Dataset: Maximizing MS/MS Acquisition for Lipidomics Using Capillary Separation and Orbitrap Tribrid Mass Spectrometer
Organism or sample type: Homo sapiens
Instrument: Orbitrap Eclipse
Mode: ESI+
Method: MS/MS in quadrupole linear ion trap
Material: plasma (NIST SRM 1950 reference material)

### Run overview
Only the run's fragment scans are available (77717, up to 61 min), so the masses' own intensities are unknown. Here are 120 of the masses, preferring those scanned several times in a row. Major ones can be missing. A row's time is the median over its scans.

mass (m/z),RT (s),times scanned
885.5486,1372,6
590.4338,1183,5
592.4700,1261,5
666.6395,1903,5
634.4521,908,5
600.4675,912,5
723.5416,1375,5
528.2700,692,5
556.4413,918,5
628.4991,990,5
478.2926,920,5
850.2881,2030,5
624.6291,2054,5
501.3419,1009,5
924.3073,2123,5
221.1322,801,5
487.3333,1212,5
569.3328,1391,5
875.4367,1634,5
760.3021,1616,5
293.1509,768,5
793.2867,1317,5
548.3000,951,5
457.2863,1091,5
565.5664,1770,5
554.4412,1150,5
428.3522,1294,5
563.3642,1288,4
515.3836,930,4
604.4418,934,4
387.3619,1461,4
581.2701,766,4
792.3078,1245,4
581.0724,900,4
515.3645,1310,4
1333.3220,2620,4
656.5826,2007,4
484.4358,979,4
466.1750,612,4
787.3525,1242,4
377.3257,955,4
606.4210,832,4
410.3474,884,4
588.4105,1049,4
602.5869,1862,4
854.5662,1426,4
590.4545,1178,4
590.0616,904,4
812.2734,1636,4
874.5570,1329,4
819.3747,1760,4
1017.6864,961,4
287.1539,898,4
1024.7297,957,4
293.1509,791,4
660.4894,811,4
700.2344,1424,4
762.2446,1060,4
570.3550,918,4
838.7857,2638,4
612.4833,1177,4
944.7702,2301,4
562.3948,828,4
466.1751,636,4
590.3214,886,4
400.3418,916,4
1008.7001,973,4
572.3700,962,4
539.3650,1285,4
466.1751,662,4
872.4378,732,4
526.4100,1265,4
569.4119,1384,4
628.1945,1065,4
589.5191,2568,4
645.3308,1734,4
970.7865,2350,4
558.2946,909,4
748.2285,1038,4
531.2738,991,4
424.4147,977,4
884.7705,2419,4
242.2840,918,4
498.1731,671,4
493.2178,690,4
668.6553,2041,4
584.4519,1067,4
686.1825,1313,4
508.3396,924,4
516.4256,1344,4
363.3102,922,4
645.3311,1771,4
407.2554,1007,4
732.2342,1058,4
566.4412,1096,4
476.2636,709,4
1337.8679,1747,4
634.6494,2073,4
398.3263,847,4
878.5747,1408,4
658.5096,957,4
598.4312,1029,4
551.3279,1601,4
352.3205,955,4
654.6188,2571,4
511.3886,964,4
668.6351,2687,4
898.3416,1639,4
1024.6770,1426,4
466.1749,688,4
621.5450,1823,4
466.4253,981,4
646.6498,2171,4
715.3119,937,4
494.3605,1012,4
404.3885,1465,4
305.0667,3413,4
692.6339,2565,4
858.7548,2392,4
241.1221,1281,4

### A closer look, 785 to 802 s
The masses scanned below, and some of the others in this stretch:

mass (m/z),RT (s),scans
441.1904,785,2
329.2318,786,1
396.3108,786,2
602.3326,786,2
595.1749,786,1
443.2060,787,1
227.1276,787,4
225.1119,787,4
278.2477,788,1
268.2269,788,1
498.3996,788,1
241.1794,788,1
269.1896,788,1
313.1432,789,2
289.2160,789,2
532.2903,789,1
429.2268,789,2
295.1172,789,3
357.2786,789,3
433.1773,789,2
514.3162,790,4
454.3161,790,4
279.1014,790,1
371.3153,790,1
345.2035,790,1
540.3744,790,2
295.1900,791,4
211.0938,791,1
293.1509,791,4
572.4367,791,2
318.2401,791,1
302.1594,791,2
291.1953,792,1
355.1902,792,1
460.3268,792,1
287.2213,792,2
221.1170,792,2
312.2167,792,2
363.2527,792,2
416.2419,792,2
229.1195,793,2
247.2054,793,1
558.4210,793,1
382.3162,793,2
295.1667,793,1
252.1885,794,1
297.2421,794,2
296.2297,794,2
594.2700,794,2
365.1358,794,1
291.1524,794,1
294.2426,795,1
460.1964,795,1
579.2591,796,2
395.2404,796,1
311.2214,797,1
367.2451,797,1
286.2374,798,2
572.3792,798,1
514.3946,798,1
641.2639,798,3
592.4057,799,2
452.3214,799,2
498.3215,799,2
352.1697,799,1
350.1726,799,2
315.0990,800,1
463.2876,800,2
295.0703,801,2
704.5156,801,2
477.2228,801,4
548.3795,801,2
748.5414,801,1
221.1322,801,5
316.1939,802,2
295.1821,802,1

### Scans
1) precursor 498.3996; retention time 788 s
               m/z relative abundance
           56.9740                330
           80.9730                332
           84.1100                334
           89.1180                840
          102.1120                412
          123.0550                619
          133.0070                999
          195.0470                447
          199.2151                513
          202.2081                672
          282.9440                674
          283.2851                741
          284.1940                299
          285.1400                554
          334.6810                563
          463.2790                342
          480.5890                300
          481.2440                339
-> Unassigned.

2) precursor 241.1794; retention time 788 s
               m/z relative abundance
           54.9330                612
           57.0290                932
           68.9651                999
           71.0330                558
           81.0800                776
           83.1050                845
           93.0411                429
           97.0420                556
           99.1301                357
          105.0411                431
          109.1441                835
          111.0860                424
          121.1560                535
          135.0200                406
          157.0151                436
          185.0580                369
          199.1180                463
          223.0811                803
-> Not annotated.

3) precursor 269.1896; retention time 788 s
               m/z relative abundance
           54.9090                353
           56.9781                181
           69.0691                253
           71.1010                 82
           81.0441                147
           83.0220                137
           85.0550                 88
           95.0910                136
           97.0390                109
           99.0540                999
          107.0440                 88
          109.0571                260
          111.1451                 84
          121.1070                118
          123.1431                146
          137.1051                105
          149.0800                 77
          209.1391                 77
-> No annotation.

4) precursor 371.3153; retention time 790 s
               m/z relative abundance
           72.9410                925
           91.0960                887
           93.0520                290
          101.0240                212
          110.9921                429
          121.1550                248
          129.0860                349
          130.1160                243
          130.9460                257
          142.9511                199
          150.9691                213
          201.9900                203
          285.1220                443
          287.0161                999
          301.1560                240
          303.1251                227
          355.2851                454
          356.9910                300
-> Best ion formula, uncertain: C22H43O4+. Much of the strong signal is not assigned to this ion.

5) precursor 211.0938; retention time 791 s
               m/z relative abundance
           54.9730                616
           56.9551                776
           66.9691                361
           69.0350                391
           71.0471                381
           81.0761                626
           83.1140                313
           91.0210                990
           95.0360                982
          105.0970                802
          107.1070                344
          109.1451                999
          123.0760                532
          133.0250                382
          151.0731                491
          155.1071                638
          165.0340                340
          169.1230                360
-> Losses from the precursor: C2H4O2 to 151.0731.

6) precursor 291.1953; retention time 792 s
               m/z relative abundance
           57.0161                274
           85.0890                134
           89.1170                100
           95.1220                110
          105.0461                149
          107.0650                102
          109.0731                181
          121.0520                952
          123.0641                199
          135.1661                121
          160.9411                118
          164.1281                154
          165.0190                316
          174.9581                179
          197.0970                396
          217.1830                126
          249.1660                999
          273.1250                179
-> Unknown.

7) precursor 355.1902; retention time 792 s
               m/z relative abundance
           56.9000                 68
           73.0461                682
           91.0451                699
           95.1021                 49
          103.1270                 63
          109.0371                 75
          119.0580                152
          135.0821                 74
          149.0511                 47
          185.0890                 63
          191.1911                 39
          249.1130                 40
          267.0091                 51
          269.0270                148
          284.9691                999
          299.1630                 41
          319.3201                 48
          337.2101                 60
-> Likely siloxane background ion. A better scan would help confirm this. (p = 0.93)

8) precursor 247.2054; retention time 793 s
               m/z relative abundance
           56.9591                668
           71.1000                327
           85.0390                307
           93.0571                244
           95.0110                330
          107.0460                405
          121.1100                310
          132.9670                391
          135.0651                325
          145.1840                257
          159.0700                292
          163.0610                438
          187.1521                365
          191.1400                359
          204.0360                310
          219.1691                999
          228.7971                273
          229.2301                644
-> Unknown.

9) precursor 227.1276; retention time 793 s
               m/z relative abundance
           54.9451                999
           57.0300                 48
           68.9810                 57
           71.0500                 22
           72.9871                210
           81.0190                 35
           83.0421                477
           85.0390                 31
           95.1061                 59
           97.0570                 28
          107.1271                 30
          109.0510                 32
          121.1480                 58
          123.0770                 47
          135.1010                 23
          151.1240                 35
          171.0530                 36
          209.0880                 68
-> The ion is C12H19O4+. A better scan would help confirm this. Much of the strong signal is not assigned to this ion.

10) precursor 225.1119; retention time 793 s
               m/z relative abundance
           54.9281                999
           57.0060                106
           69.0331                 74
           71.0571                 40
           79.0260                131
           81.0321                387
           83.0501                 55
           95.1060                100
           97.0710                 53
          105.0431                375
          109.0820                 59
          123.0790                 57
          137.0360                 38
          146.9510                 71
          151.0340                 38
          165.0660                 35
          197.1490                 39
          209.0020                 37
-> The ion is C12H17O4+. A better scan would help confirm this.

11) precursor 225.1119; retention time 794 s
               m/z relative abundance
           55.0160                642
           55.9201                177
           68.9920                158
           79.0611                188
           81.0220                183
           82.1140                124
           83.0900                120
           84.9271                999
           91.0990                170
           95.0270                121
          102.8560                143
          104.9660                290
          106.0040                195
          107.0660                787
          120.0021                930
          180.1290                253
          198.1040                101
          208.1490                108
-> The ion is C12H17O4+. A better scan would help confirm this. Much of the strong signal is not assigned to this ion.

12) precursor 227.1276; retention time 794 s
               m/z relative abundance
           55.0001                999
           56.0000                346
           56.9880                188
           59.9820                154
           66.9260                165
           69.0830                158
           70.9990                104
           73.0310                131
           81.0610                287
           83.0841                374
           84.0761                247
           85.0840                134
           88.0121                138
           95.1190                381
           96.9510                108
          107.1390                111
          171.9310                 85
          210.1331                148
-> The ion is C12H19O4+. A better scan would help confirm this. Much of the strong signal is not assigned to this ion.

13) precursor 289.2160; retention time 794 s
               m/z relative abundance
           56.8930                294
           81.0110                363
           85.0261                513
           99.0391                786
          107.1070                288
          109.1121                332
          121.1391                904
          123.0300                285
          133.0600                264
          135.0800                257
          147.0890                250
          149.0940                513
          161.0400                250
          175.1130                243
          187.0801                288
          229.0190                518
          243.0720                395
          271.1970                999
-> Best ion formula, uncertain: C19H29O2+. A better scan would help confirm this. Much of the strong signal is not assigned to this ion.

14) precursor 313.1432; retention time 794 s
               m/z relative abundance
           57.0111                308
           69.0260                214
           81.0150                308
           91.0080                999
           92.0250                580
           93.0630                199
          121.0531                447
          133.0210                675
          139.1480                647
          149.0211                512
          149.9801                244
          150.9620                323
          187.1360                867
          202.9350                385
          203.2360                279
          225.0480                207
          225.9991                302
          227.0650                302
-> Best ion formula, uncertain: C19H21O4+. Much of the strong signal is not assigned to this ion.

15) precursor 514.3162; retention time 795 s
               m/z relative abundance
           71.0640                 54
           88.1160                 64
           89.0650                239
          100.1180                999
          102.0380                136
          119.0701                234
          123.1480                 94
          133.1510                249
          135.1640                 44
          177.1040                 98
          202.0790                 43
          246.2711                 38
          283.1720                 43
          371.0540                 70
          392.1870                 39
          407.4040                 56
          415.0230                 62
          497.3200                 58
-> Best ion formula, uncertain: C30H44NO6+. A better scan would help confirm this. Much of the strong signal is not assigned to this ion.

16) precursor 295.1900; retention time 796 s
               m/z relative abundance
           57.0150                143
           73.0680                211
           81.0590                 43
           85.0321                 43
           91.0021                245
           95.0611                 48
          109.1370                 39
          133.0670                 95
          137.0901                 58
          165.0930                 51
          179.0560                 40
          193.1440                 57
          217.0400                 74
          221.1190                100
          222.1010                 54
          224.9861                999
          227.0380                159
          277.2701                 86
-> Best ion formula, uncertain: C17H27O4+. Another ion of the same compound would help confirm this. Much of the strong signal is not assigned to this ion.

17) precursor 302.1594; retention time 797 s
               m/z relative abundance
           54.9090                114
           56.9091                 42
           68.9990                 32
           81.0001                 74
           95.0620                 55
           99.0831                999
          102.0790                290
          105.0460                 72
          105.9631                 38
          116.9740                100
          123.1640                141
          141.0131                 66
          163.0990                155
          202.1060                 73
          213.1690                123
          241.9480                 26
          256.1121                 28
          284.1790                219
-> The ion is C14H24NO6+. A better scan would help confirm this. Much of the strong signal is not assigned to this ion.

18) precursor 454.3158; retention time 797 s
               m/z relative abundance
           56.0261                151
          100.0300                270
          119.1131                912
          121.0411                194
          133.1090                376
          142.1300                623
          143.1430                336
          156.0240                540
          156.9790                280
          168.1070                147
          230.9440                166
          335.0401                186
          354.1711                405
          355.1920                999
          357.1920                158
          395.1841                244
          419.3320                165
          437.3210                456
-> Best ion formula, uncertain: C25H44NO6+. A better scan would help confirm this. Much of the strong signal is not assigned to this ion.

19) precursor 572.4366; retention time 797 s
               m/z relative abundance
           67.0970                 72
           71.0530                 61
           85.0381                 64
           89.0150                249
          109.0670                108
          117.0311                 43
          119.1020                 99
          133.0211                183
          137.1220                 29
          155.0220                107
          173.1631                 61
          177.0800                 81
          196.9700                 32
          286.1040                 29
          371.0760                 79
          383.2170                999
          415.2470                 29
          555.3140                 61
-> No confident match or formula.

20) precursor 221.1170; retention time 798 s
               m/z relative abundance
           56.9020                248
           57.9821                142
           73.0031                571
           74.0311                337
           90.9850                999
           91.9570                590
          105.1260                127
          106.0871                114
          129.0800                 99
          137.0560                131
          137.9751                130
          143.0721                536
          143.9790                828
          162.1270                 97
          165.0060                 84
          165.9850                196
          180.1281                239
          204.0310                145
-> The ion is C13H17O3+. A better scan would help confirm this. Much of the strong signal is not assigned to this ion.

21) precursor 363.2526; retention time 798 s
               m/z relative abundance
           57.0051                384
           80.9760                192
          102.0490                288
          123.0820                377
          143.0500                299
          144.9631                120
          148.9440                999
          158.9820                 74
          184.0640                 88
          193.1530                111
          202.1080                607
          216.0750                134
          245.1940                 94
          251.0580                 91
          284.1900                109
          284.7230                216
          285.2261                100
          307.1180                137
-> Best ion formula, uncertain: C22H35O4+. Much of the strong signal is not assigned to this ion.

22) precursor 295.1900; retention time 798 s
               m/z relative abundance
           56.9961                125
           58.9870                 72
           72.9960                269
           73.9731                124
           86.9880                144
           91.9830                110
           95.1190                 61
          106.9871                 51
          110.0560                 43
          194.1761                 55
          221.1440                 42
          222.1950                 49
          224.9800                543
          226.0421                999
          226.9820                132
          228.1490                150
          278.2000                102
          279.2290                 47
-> Best ion formula, uncertain: C17H27O4+. Another ion of the same compound would help confirm this. Much of the strong signal is not assigned to this ion.

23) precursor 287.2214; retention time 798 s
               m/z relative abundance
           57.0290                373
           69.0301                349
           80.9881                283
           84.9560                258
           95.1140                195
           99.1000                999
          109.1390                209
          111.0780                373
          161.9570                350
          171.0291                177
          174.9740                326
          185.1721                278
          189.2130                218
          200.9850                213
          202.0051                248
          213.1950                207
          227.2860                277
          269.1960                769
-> Best ion formula, uncertain: C16H31O4+. A better scan would help confirm this. Much of the strong signal is not assigned to this ion.

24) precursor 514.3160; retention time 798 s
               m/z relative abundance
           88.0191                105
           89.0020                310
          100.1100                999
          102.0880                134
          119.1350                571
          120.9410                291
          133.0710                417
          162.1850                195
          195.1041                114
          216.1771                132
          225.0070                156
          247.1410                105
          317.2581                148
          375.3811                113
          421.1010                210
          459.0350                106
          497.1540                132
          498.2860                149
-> Best ion formula, uncertain: C30H44NO6+. A better scan would help confirm this. Much of the strong signal is not assigned to this ion.

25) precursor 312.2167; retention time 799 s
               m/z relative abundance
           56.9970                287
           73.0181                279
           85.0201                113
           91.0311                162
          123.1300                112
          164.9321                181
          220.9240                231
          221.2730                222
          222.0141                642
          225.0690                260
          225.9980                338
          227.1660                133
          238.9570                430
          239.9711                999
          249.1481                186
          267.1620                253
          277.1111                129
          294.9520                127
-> Best ion formula, uncertain: C17H30NO4+. Much of the strong signal is not assigned to this ion.

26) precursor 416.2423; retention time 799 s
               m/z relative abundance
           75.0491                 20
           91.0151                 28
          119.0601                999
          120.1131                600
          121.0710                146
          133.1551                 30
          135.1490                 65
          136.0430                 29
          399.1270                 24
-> No annotation.

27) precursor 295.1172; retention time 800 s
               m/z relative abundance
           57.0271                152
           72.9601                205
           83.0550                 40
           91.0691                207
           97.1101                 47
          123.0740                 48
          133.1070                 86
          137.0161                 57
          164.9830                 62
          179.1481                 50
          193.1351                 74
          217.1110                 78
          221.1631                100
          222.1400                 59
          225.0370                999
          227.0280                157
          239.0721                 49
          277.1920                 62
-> Likely siloxane background ion. A better scan would help confirm this. (p = 0.93)

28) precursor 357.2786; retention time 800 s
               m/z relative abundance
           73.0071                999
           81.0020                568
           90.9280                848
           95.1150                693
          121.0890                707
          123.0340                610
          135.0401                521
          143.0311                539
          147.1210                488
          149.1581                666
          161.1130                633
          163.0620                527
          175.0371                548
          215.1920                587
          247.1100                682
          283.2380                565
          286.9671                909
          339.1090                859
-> Best ion formula, uncertain: C24H37O2+.

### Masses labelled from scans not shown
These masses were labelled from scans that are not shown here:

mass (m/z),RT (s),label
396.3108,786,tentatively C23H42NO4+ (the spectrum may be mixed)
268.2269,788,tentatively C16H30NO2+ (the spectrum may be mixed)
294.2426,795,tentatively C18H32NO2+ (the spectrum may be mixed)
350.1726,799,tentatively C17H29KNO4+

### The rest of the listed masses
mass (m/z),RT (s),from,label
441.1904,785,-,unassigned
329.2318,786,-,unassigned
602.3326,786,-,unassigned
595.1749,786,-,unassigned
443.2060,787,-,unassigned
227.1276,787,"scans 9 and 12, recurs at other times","probably C12H19O4+ (the spectrum may be mixed) (perhaps background, or a peak's tail)"
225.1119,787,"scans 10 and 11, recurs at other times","probably C12H17O4+ (perhaps background, or a peak's tail)"
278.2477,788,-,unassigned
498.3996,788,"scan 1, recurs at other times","unassigned (perhaps background, or a peak's tail)"
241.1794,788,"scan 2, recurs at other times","unassigned (perhaps background, or a peak's tail)"
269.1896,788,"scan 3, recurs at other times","unassigned (perhaps background, or a peak's tail)"
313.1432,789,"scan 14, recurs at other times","tentatively C19H21O4+ (the spectrum may be mixed) (perhaps background, or a peak's tail)"
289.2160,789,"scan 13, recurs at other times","tentatively C19H29O2+ (the spectrum may be mixed) (perhaps background, or a peak's tail)"
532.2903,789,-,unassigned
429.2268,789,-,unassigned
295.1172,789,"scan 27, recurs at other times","probably a siloxane background ion (perhaps background, or a peak's tail)"
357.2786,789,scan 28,tentatively C24H37O2+
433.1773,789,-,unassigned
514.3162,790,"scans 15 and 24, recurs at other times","tentatively C30H44NO6+ (the spectrum may be mixed) (perhaps background, or a peak's tail)"
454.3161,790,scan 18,tentatively C25H44NO6+ (the spectrum may be mixed)
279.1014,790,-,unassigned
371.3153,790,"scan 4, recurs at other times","tentatively C22H43O4+ (the spectrum may be mixed) (perhaps background, or a peak's tail)"
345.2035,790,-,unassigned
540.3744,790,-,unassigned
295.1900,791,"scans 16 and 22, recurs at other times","tentatively C17H27O4+ (the spectrum may be mixed) (perhaps background, or a peak's tail)"
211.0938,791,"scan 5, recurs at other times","unassigned (perhaps background, or a peak's tail)"
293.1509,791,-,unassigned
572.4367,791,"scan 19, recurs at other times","unassigned (perhaps background, or a peak's tail)"
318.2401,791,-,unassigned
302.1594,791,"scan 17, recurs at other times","probably C14H24NO6+ (the spectrum may be mixed) (perhaps background, or a peak's tail)"
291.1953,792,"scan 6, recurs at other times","unassigned (perhaps background, or a peak's tail)"
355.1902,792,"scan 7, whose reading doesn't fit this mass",unassigned
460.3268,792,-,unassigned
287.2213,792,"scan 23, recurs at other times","tentatively C16H31O4+ (the spectrum may be mixed) (perhaps background, or a peak's tail)"
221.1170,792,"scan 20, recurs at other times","probably C13H17O3+ (the spectrum may be mixed) (perhaps background, or a peak's tail)"
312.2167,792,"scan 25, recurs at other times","tentatively C17H30NO4+ (the spectrum may be mixed) (perhaps background, or a peak's tail)"
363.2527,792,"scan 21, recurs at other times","tentatively C22H35O4+ (the spectrum may be mixed) (perhaps background, or a peak's tail)"
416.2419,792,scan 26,unassigned
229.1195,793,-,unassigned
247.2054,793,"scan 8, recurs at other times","unassigned (perhaps background, or a peak's tail)"
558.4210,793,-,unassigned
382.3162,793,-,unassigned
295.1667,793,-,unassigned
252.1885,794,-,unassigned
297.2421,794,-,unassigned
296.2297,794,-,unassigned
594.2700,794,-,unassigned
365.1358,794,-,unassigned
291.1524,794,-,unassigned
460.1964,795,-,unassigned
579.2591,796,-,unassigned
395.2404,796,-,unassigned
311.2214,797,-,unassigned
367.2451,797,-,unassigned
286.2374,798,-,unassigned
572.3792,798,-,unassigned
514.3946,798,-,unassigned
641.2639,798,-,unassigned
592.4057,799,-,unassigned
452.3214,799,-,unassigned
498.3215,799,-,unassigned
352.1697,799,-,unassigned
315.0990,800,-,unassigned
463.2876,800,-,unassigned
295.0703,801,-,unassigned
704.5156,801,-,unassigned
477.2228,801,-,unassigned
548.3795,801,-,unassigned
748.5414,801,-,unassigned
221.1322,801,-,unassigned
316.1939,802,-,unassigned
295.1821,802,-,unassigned